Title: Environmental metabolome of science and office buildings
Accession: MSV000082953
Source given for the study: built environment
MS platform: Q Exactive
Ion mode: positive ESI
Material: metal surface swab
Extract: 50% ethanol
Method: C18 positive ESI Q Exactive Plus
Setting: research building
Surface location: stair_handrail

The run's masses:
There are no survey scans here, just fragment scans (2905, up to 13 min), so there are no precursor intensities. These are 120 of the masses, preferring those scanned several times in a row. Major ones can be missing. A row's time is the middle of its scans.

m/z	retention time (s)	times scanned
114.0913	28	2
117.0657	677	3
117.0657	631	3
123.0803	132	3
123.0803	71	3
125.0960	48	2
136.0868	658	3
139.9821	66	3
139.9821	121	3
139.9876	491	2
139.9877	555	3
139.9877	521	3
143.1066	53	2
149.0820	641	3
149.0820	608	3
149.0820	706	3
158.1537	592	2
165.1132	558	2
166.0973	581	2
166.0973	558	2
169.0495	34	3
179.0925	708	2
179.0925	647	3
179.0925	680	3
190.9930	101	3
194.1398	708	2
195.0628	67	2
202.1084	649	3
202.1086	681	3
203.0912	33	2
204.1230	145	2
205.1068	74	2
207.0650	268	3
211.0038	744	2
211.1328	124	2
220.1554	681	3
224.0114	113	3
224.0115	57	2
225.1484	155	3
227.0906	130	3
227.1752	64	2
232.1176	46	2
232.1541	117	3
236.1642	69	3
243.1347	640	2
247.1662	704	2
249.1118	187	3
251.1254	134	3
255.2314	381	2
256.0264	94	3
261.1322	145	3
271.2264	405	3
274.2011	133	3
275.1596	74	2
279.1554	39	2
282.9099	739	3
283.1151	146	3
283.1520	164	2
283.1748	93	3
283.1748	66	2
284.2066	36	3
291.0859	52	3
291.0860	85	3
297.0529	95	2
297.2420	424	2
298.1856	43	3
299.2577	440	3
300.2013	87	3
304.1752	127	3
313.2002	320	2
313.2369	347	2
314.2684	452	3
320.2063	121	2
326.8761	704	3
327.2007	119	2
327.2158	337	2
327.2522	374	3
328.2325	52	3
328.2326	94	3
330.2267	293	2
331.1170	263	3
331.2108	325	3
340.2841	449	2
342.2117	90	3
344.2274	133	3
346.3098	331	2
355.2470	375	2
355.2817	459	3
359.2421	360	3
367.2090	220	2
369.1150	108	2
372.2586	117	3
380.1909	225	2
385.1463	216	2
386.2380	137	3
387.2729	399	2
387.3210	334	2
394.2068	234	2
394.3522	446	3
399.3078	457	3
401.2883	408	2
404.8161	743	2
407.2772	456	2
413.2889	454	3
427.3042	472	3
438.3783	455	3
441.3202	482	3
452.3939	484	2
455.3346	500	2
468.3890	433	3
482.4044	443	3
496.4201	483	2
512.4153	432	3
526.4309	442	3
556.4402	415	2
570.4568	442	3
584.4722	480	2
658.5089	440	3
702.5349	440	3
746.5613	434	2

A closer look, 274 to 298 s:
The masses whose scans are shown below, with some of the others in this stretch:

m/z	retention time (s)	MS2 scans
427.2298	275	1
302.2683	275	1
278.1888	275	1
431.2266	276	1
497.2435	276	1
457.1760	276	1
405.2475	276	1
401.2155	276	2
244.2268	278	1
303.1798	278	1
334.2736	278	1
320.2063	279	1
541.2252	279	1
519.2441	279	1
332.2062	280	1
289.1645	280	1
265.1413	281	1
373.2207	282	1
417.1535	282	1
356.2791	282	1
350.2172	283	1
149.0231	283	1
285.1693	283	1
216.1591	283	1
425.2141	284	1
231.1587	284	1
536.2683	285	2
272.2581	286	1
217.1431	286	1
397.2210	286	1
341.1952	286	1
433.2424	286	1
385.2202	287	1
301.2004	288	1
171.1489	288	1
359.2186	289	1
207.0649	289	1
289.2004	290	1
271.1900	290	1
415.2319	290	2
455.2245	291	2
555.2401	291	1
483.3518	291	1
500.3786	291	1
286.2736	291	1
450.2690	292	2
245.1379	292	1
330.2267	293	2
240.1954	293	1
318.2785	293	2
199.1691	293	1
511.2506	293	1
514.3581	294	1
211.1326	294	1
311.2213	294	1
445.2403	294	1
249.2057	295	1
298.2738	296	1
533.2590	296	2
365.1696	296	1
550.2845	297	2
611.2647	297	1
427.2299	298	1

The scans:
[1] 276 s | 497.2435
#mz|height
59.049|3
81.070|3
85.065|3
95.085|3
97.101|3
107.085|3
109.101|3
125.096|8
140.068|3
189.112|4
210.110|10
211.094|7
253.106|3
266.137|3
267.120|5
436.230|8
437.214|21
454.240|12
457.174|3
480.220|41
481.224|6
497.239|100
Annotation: By mass alone: 125.096 C8H13O+, 109.101 C8H13+, 107.085 C8H11+, 97.101 C7H13+, 95.085 C7H11+, 85.065 C5H9O+, 81.070 C6H9+, 59.049 C3H7O+.

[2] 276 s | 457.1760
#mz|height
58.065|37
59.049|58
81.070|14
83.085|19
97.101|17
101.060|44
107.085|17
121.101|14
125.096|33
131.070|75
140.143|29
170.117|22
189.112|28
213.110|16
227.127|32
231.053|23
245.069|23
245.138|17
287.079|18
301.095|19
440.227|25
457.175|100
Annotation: Candidate ion formulas, none certain: C24H26FN2O6+ 0.32; C17H34N2O8PS+ 0.10. By mass alone: 170.117 C9H16NO2+, 140.143 C9H18N+, 131.070 C6H11O3+, 125.096 C8H13O+, 121.101 C9H13+, 107.085 C8H11+, 101.060 C5H9O2+, 97.101 C7H13+, 83.085 C6H11+, 81.070 C6H9+, 59.049 C3H7O+, 58.065 C3H8N+.

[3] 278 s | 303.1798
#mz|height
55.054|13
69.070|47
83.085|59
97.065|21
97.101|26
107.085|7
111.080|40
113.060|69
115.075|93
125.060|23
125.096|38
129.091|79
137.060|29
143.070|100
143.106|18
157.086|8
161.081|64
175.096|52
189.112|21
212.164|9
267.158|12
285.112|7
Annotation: C15H27O6+; most likely C15H26O6 as [M+H]+. No structure assigned. Confidence 0.91.
Fragment ions: 267.158 = C15H23O4+; 189.112 = C9H17O4+; 175.096 = C8H15O4+; 161.081 = C7H13O4+; 157.086 = C8H13O3+; 143.106 = C8H15O2+; 143.070 = C7H11O3+; 137.060 = C8H9O2+; 129.091 = C7H13O2+; 125.096 = C8H13O+; 125.060 = C7H9O2+; 115.075 = C6H11O2+; 113.060 = C6H9O2+; 111.080 = C7H11O+; 107.085 = C8H11+; 97.101 = C7H13+; 97.065 = C6H9O+; 83.085 = C6H11+; 69.070 = C5H9+; 55.054 = C4H7+

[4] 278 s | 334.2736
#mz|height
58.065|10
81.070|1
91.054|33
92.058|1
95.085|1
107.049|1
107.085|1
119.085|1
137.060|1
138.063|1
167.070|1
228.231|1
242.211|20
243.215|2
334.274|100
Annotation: C21H36NO2+; most likely C21H36NO2 as [M]+. No structure assigned. Confidence 0.97. Class: Benzene and substituted derivatives.
Fragment ions: 334.274 = C21H36NO2+ (precursor); 242.211 = C14H28NO2+; 119.085 = C9H11+; 91.054 = C7H7+; 58.065 = C3H8N+
Chance of each structure for C21H36NO2 [M]+: C[N+](C)(CCCCCCCCCCCC(=O)O)Cc1ccccc1 (in silico): 20%; none of these: 80%

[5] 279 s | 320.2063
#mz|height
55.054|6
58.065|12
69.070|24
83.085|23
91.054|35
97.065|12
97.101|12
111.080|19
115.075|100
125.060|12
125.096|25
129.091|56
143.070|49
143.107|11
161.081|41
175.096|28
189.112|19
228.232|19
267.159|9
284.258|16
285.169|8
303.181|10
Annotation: Elutes with scan 3, and together they fit one molecule, C15H26O6, as [M+H]+ there and [M+NH4]+ here. So this ion is probably C15H30NO6+.
Fragment ions: 303.181 = C15H27O6+; 285.169 = C15H25O5+; 267.159 = C15H23O4+; 189.112 = C9H17O4+; 175.096 = C8H15O4+; 161.081 = C7H13O4+; 143.107 = C8H15O2+; 143.070 = C7H11O3+; 129.091 = C7H13O2+; 125.096 = C8H13O+; 125.060 = C7H9O2+; 115.075 = C6H11O2+; 111.080 = C7H11O+; 97.101 = C7H13+; 97.065 = C6H9O+; 91.054 = C7H7+; 83.085 = C6H11+; 69.070 = C5H9+; 55.054 = C4H7+

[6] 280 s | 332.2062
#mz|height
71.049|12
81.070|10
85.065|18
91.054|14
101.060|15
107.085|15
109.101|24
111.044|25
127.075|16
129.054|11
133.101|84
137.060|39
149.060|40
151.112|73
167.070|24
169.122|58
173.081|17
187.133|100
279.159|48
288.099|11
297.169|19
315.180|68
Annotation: C16H30NO6+; most likely C16H26O6 as [M+NH4]+. No structure assigned. Confidence 0.99.
Fragment ions: 315.180 = C16H27O6+; 297.169 = C16H25O5+; 279.159 = C16H23O4+; 187.133 = C10H19O3+; 173.081 = C8H13O4+; 169.122 = C10H17O2+; 167.070 = C9H11O3+; 151.112 = C10H15O+; 149.060 = C9H9O2+; 137.060 = C8H9O2+; 133.101 = C10H13+; 129.054 = C6H9O3+; 127.075 = C7H11O2+; 111.044 = C6H7O2+; 109.101 = C8H13+; 107.085 = C8H11+; 101.060 = C5H9O2+; 91.054 = C7H7+; 85.065 = C5H9O+; 81.070 = C6H9+; 71.049 = C4H7O+

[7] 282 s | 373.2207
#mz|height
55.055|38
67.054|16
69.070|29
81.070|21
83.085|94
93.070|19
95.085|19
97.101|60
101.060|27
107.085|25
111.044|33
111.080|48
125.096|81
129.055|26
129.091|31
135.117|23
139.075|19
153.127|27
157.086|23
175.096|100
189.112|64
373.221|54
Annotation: Level 4: C19H32O7 | [M+H]+.
Fragment ions: 373.221 = C19H33O7+ (precursor); 189.112 = C9H17O4+; 175.096 = C8H15O4+; 157.086 = C8H13O3+; 153.127 = C10H17O+; 139.075 = C8H11O2+; 135.117 = C10H15+; 129.091 = C7H13O2+; 129.055 = C6H9O3+; 125.096 = C8H13O+; 111.080 = C7H11O+; 111.044 = C6H7O2+; 107.085 = C8H11+; 101.060 = C5H9O2+; 97.101 = C7H13+; 95.085 = C7H11+; 93.070 = C7H9+; 83.085 = C6H11+; 81.070 = C6H9+; 69.070 = C5H9+; 67.054 = C5H7+; 55.055 = C4H7+

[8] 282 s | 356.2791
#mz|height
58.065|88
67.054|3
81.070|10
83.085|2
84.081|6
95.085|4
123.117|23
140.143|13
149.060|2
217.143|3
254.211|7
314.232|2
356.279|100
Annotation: The ion is C20H38NO4+. Confidence 1.00. Class: Fatty Acyls.
Fragment ions: 356.279 = C20H38NO4+ (precursor); 254.211 = C15H28NO2+; 140.143 = C9H18N+; 123.117 = C9H15+; 95.085 = C7H11+; 84.081 = C5H10N+; 81.070 = C6H9+; 58.065 = C3H8N+

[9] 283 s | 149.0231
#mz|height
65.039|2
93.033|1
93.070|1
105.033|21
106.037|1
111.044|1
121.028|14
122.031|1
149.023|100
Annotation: The ion is C8H5O3+. Confidence 1.00.
Fragment ions: 149.023 = C8H5O3+ (precursor); 121.028 = C7H5O2+; 105.033 = C7H5O+; 93.033 = C6H5O+; 65.039 = C5H5+

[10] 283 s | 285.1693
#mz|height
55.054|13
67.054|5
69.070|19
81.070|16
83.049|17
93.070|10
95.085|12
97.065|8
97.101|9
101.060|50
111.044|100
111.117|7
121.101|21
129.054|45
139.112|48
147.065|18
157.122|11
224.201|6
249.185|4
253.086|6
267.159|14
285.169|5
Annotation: The ion is C15H25O5+. Confidence 0.99.
Fragment ions: 285.169 = C15H25O5+ (precursor); 267.159 = C15H23O4+; 157.122 = C9H17O2+; 147.065 = C6H11O4+; 139.112 = C9H15O+; 129.054 = C6H9O3+; 121.101 = C9H13+; 111.117 = C8H15+; 111.044 = C6H7O2+; 101.060 = C5H9O2+; 97.101 = C7H13+; 97.065 = C6H9O+; 95.085 = C7H11+; 93.070 = C7H9+; 83.049 = C5H7O+; 81.070 = C6H9+; 69.070 = C5H9+; 67.054 = C5H7+; 55.054 = C4H7+

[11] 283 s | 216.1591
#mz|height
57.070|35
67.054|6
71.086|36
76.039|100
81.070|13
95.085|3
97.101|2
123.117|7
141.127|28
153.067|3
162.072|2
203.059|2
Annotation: C11H22NO3+; most likely C11H21NO3 as [M+H]+. No structure assigned. Confidence 0.98. Class: Carboxylic acids and derivatives.
Fragment ions: 141.127 = C9H17O+; 123.117 = C9H15+; 81.070 = C6H9+; 76.039 = C2H6NO2+; 71.086 = C5H11+; 67.054 = C5H7+; 57.070 = C4H9+
Chance of each structure for C11H21NO3 [M+H]+: N-Nonanoylglycine, CCCCCCCCC(=O)NCC(=O)O: 25%; none of these: 75%

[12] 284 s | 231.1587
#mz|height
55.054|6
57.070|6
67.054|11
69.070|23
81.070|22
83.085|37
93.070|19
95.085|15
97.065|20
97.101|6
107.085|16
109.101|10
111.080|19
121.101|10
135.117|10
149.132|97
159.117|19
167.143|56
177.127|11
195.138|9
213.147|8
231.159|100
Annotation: C12H23O4+; most likely C12H22O4 as [M+H]+. No structure assigned. Confidence 0.98. Class: Fatty Acyls.
Fragment ions: 231.159 = C12H23O4+ (precursor); 195.138 = C12H19O2+; 177.127 = C12H17O+; 167.143 = C11H19O+; 159.117 = C12H15+; 149.132 = C11H17+; 135.117 = C10H15+; 121.101 = C9H13+; 111.080 = C7H11O+; 109.101 = C8H13+; 107.085 = C8H11+; 97.101 = C7H13+; 97.065 = C6H9O+; 95.085 = C7H11+; 93.070 = C7H9+; 83.085 = C6H11+; 81.070 = C6H9+; 69.070 = C5H9+; 67.054 = C5H7+; 57.070 = C4H9+; 55.054 = C4H7+
Chance of each structure for C12H22O4 [M+H]+: Dodecanedioic acid, O=C(O)CCCCCCCCCCC(=O)O: 40%; none of these: 60%

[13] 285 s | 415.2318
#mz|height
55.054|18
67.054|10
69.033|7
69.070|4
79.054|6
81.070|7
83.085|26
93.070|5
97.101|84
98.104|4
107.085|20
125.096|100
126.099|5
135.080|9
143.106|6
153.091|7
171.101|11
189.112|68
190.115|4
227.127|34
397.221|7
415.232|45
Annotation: The ion is C21H35O8+. Confidence 0.94.
Fragment ions: 415.232 = C21H35O8+ (precursor); 397.221 = C21H33O7+; 227.127 = C12H19O4+; 189.112 = C9H17O4+; 171.101 = C9H15O3+; 153.091 = C9H13O2+; 143.106 = C8H15O2+; 135.080 = C9H11O+; 125.096 = C8H13O+; 107.085 = C8H11+; 97.101 = C7H13+; 93.070 = C7H9+; 83.085 = C6H11+; 81.070 = C6H9+; 79.054 = C6H7+; 69.033 = C4H5O+; 67.054 = C5H7+; 55.054 = C4H7+

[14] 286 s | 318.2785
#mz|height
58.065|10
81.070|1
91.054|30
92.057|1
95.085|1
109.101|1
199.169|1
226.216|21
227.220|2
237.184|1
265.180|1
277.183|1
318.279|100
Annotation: The ion is C21H36NO+. Confidence 1.00. Class: Benzene and substituted derivatives.
Fragment ions: 318.279 = C21H36NO+ (precursor); 226.216 = C14H28NO+; 91.054 = C7H7+; 58.065 = C3H8N+

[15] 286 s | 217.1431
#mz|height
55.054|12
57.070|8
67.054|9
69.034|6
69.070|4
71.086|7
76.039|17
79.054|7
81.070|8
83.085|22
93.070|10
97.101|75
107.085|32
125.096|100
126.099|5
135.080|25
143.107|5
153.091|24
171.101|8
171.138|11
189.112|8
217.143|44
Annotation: The ion is C11H21O4+. Confidence 1.00.
Fragment ions: 217.143 = C11H21O4+ (precursor); 189.112 = C9H17O4+; 171.138 = C10H19O2+; 171.101 = C9H15O3+; 153.091 = C9H13O2+; 143.107 = C8H15O2+; 135.080 = C9H11O+; 125.096 = C8H13O+; 107.085 = C8H11+; 97.101 = C7H13+; 93.070 = C7H9+; 83.085 = C6H11+; 81.070 = C6H9+; 79.054 = C6H7+; 71.086 = C5H11+; 69.070 = C5H9+; 69.034 = C4H5O+; 67.054 = C5H7+; 57.070 = C4H9+; 55.054 = C4H7+

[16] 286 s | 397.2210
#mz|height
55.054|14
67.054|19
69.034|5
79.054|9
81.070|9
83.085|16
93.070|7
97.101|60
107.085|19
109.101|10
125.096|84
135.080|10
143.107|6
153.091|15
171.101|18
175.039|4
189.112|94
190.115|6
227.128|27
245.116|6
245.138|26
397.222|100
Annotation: Best ion formula, uncertain: C21H33O7+. This ion alone may not settle the call. Confidence 0.84.
Fragment ions: 397.222 = C21H33O7+ (precursor); 245.138 = C12H21O5+; 227.128 = C12H19O4+; 189.112 = C9H17O4+; 175.039 = C10H7O3+; 171.101 = C9H15O3+; 153.091 = C9H13O2+; 143.107 = C8H15O2+; 135.080 = C9H11O+; 125.096 = C8H13O+; 109.101 = C8H13+; 107.085 = C8H11+; 97.101 = C7H13+; 93.070 = C7H9+; 83.085 = C6H11+; 81.070 = C6H9+; 79.054 = C6H7+; 69.034 = C4H5O+; 67.054 = C5H7+; 55.054 = C4H7+

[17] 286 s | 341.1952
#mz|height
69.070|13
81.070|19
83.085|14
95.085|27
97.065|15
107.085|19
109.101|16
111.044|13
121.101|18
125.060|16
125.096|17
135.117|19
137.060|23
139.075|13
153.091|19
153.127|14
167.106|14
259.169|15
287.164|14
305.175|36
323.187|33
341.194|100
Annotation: The ion is C18H29O6+. Confidence 0.95.
Fragment ions: 341.194 = C18H29O6+ (precursor); 305.175 = C18H25O4+; 287.164 = C18H23O3+; 259.169 = C17H23O2+; 167.106 = C10H15O2+; 153.127 = C10H17O+; 153.091 = C9H13O2+; 139.075 = C8H11O2+; 137.060 = C8H9O2+; 135.117 = C10H15+; 125.096 = C8H13O+; 125.060 = C7H9O2+; 121.101 = C9H13+; 111.044 = C6H7O2+; 109.101 = C8H13+; 107.085 = C8H11+; 97.065 = C6H9O+; 95.085 = C7H11+; 83.085 = C6H11+; 81.070 = C6H9+; 69.070 = C5H9+

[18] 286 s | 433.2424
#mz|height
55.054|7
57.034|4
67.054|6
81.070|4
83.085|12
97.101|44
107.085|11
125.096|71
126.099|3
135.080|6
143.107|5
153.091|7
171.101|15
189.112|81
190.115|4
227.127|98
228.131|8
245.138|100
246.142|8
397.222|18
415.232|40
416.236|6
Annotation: Best ion formula, uncertain: C21H37O9+.
Fragment ions: 415.232 = C21H35O8+; 397.222 = C21H33O7+; 245.138 = C12H21O5+; 227.127 = C12H19O4+; 189.112 = C9H17O4+; 171.101 = C9H15O3+; 153.091 = C9H13O2+; 143.107 = C8H15O2+; 135.080 = C9H11O+; 125.096 = C8H13O+; 107.085 = C8H11+; 97.101 = C7H13+; 83.085 = C6H11+; 67.054 = C5H7+; 55.054 = C4H7+

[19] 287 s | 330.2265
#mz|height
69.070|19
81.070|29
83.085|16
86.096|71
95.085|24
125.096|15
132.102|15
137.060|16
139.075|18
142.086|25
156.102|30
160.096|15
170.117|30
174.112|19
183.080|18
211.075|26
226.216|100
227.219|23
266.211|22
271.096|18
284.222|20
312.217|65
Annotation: C17H32NO5+; most likely C17H31NO5 as [M+H]+. No structure assigned. Confidence 0.80.
Fragment ions: 312.217 = C17H30NO4+; 284.222 = C16H30NO3+; 266.211 = C16H28NO2+; 226.216 = C14H28NO+; 174.112 = C8H16NO3+; 170.117 = C9H16NO2+; 160.096 = C7H14NO3+; 156.102 = C8H14NO2+; 142.086 = C7H12NO2+; 139.075 = C8H11O2+; 137.060 = C8H9O2+; 132.102 = C6H14NO2+; 125.096 = C8H13O+; 95.085 = C7H11+; 86.096 = C5H12N+; 83.085 = C6H11+; 81.070 = C6H9+; 69.070 = C5H9+

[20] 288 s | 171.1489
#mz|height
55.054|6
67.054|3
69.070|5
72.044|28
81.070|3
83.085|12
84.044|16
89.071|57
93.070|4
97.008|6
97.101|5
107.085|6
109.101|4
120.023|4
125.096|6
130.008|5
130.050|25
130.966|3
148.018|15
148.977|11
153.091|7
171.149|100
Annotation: C9H19N2O+; most likely C9H18N2O as [M+H]+. No structure assigned. Confidence 0.90.
Fragment ions: 171.149 = C9H19N2O+ (precursor); 125.096 = C8H13O+; 109.101 = C8H13+; 107.085 = C8H11+; 97.101 = C7H13+; 93.070 = C7H9+; 89.071 = C3H9N2O+; 84.044 = C4H6NO+; 83.085 = C6H11+; 81.070 = C6H9+; 72.044 = C3H6NO+; 69.070 = C5H9+; 67.054 = C5H7+; 55.054 = C4H7+
Chance of each structure for C9H18N2O [M+H]+: 3-Cyclohexyl-1,1-dimethylurea, CN(C)C(=O)NC1CCCCC1: 14%; none of these: 86%

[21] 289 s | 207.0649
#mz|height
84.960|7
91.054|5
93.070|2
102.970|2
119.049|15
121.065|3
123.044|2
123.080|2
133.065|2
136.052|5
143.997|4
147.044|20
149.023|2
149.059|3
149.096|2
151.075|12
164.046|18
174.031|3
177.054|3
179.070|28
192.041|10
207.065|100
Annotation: C11H11O4+; most likely C11H10O4 as [M+H]+. No structure assigned. Confidence 0.97.
Fragment ions: 207.065 = C11H11O4+ (precursor); 192.041 = C10H8O4+•; 179.070 = C10H11O3+; 177.054 = C10H9O3+; 174.031 = C10H6O3+•; 164.046 = C9H8O3+•; 151.075 = C9H11O2+; 149.059 = C9H9O2+; 149.023 = C8H5O3+; 147.044 = C9H7O2+; 136.052 = C8H8O2+•; 133.065 = C9H9O+; 123.080 = C8H11O+; 123.044 = C7H7O2+; 121.065 = C8H9O+; 119.049 = C8H7O+; 93.070 = C7H9+; 91.054 = C7H7+

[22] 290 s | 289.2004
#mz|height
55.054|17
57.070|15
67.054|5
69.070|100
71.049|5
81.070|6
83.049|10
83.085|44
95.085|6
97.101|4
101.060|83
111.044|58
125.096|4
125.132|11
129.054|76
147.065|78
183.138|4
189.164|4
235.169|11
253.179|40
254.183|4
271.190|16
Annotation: C15H29O5+; most likely C15H28O5 as [M+H]+. No structure assigned. Confidence 0.99.
Fragment ions: 271.190 = C15H27O4+; 253.179 = C15H25O3+; 235.169 = C15H23O2+; 189.164 = C14H21+; 183.138 = C11H19O2+; 147.065 = C6H11O4+; 129.054 = C6H9O3+; 125.132 = C9H17+; 125.096 = C8H13O+; 111.044 = C6H7O2+; 101.060 = C5H9O2+; 97.101 = C7H13+; 95.085 = C7H11+; 83.085 = C6H11+; 83.049 = C5H7O+; 81.070 = C6H9+; 71.049 = C4H7O+; 69.070 = C5H9+; 67.054 = C5H7+; 57.070 = C4H9+; 55.054 = C4H7+
Chance of each structure for C15H28O5 [M+H]+: 6-(9-hydroxynonoxy)-6-oxohexanoic acid, O=C(O)CCCCC(=O)OCCCCCCCCCO: 25%; none of these: 75%

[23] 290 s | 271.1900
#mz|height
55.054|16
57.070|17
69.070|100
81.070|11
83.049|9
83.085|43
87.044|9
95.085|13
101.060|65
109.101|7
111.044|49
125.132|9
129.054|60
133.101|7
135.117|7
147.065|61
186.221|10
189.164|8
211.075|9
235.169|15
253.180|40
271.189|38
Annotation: Elutes with scan 22, and the two masses fit one molecule, C15H28O5, as [M+H]+ there and [M+H-H2O]+ here. So this ion is probably C15H27O4+.
Fragment ions: 271.189 = C15H27O4+ (precursor); 253.180 = C15H25O3+; 235.169 = C15H23O2+; 189.164 = C14H21+; 147.065 = C6H11O4+; 135.117 = C10H15+; 133.101 = C10H13+; 129.054 = C6H9O3+; 125.132 = C9H17+; 111.044 = C6H7O2+; 109.101 = C8H13+; 101.060 = C5H9O2+; 95.085 = C7H11+; 87.044 = C4H7O2+; 83.085 = C6H11+; 83.049 = C5H7O+; 81.070 = C6H9+; 69.070 = C5H9+; 57.070 = C4H9+; 55.054 = C4H7+

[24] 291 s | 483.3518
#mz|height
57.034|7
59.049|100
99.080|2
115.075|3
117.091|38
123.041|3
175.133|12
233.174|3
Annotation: PPG (8), C24H50O9, [M+H]+, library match (level 2). SMILES CC(O)COC(C)COC(C)COC(C)COC(C)COC(C)COC(C)COC(C)CO. Class: Organooxygen compounds.
Fragment ions: 233.174 = C12H25O4+; 175.133 = C9H19O3+; 117.091 = C6H13O2+; 115.075 = C6H11O2+; 99.080 = C6H11O+; 59.049 = C3H7O+; 57.034 = C3H5O+

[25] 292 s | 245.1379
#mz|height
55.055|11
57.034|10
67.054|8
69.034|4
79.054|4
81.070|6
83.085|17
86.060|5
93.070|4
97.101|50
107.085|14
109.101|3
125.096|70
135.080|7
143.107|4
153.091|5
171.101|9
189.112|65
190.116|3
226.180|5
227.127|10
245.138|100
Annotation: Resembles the [M+H]+ spectrum of Diethyl 2-methyl-3-oxosuccinate (CCOC(=O)C(=O)C(C)C(=O)OCC, m/z 203.0914); the precursor differs by +C3H6. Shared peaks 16, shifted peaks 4. So [M+H]+ of C12H20O5. The link is tentative.
Fragment ions: 245.138 = C12H21O5+ (precursor); 189.112 = C9H17O4+; 171.101 = C9H15O3+; 153.091 = C9H13O2+; 135.080 = C9H11O+; 125.096 = C8H13O+; 109.101 = C8H13+; 107.085 = C8H11+; 97.101 = C7H13+; 93.070 = C7H9+; 83.085 = C6H11+; 81.070 = C6H9+; 79.054 = C6H7+; 69.034 = C4H5O+; 67.054 = C5H7+; 57.034 = C3H5O+; 55.055 = C4H7+

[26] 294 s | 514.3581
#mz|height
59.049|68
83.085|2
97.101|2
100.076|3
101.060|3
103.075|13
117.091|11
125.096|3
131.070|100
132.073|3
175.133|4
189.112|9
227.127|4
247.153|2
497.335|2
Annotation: C24H52NO10+; most likely C24H48O10 as [M+NH4]+. No structure assigned. Confidence 0.96.
Fragment ions: 227.127 = C12H19O4+; 189.112 = C9H17O4+; 131.070 = C6H11O3+; 117.091 = C6H13O2+; 103.075 = C5H11O2+; 59.049 = C3H7O+
Chance of each structure for C24H48O10 [M+NH4]+: CC(O)COC(C)COC(C)COC(C)COC(C)COC(C)COC(C)COC(C)C(=O)O (in silico): 16%; CC(O)COC(C)COC(C)COC(C)C(=O)OC(C)COC(C)COC(C)COC(C)CO: 8%; CC(O)COC(C)COC(C)COC(C)COC(C)COC(C)COC(C)COCCC(=O)O: 4%; none of these: 72%

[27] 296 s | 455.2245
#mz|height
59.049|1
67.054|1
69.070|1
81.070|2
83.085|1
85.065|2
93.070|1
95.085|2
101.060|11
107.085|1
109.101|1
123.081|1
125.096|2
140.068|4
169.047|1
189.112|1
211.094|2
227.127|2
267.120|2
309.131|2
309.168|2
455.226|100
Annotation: C21H36NaO9+; most likely C21H36O9 as [M+Na]+. No structure assigned. Confidence 0.91.
Fragment ions: 455.226 = C21H36NaO9+ (precursor); 309.168 = C15H26NaO5+; 309.131 = C14H22NaO6+; 267.120 = C12H20NaO5+; 227.127 = C12H19O4+; 211.094 = C9H16NaO4+; 189.112 = C9H17O4+; 169.047 = C6H10NaO4+; 125.096 = C8H13O+; 123.081 = C8H11O+; 109.101 = C8H13+; 107.085 = C8H11+; 101.060 = C5H9O2+; 95.085 = C7H11+; 93.070 = C7H9+; 85.065 = C5H9O+; 83.085 = C6H11+; 81.070 = C6H9+; 69.070 = C5H9+; 67.054 = C5H7+; 59.049 = C3H7O+

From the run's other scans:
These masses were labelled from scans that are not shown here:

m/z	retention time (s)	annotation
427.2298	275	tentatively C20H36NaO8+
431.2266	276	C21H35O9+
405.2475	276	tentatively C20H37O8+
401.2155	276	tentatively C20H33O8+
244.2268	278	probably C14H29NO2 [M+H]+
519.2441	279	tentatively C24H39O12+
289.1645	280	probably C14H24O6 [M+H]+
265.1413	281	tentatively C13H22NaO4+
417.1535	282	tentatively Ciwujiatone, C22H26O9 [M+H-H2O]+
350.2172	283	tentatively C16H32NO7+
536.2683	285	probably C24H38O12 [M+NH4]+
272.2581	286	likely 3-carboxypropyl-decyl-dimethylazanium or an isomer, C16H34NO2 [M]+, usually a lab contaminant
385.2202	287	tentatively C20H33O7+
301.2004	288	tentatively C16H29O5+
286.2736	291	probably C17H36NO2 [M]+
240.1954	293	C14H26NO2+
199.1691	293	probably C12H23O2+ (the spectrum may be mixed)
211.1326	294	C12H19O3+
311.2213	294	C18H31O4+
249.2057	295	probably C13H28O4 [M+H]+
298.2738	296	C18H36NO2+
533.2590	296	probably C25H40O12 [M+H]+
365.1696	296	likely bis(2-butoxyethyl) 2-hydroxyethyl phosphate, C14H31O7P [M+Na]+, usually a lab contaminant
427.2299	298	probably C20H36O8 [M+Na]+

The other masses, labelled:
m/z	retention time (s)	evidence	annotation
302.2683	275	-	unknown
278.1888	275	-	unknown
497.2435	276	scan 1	unknown
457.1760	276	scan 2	unknown
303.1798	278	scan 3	probably C15H26O6 [M+H]+
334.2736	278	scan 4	probably C21H36NO2 [M]+
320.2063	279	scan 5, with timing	probably [M+NH4]+ of the molecule that gives 303.1798 (C15H26O6)
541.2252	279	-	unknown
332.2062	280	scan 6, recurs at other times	probably C16H26O6 [M+NH4]+ (perhaps background, or a peak's tail)
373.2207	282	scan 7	probably C19H32O7 [M+H]+
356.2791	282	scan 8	C20H38NO4+
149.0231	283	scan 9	C8H5O3+
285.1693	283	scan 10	C15H25O5+
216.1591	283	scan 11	probably C11H21NO3 [M+H]+
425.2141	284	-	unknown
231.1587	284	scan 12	probably C12H22O4 [M+H]+
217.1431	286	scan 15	C11H21O4+
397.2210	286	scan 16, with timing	probably [M+H-2H2O]+ of the molecule that gives 455.2245 (C21H36O9)
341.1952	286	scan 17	C18H29O6+
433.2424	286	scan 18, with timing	probably [M+H]+ of the molecule that gives 455.2245 (C21H36O9)
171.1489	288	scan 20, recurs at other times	probably C9H18N2O [M+H]+ (perhaps background, or a peak's tail)
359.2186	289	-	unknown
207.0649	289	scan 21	probably C11H10O4 [M+H]+
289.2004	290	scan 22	probably C15H28O5 [M+H]+
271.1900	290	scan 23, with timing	probably [M+H-H2O]+ of the molecule that gives 289.2004 (C15H28O5)
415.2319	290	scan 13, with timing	probably [M+H-H2O]+ of the molecule that gives 455.2245 (C21H36O9)
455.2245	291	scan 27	probably C21H36O9 [M+Na]+
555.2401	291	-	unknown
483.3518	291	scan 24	putatively PPG (8), C24H50O9 [M+H]+, usually a lab contaminant
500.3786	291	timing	probably [M+NH4]+ of the molecule that gives 483.3518 (putatively PPG (8)), usually a lab contaminant
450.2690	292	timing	probably [M+NH4]+ of the molecule that gives 455.2245 (C21H36O9)
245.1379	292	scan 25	probably C12H20O5 [M+H]+
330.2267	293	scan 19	probably C17H31NO5 [M+H]+
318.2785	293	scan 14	C21H36NO+
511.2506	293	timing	probably [2M+Na]+ of the molecule that gives 245.1379 (C12H20O5)
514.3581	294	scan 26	probably C24H48O10 [M+NH4]+
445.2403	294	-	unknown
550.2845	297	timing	probably [M+NH4]+ of the molecule that gives 533.2590 (C25H40O12)
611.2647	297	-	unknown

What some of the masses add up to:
- At 278 s, 2 masses probably come from one molecule, C15H26O6: 303.1798 [M+H]+ and 320.2063 [M+NH4]+.
- At 290 s, 2 masses probably come from one molecule, C15H28O5: 289.2004 [M+H]+ and 271.1900 [M+H-H2O]+.
- At 291 s, 5 masses probably come from one molecule, C21H36O9: 455.2245 [M+Na]+, 433.2424 [M+H]+, 450.2690 [M+NH4]+, 415.2319 [M+H-H2O]+ and 397.2210 [M+H-2H2O]+.
- At 291 s, 2 masses probably come from one molecule, putatively PPG (8) (C24H50O9), usually a lab contaminant: 483.3518 [M+H]+ and 500.3786 [M+NH4]+.
- At 292 s, 2 masses probably come from one molecule, C12H20O5: 245.1379 [M+H]+ and 511.2506 [2M+Na]+.
- At 296 s, 2 masses probably come from one molecule, C25H40O12: 533.2590 [M+H]+ and 550.2845 [M+NH4]+.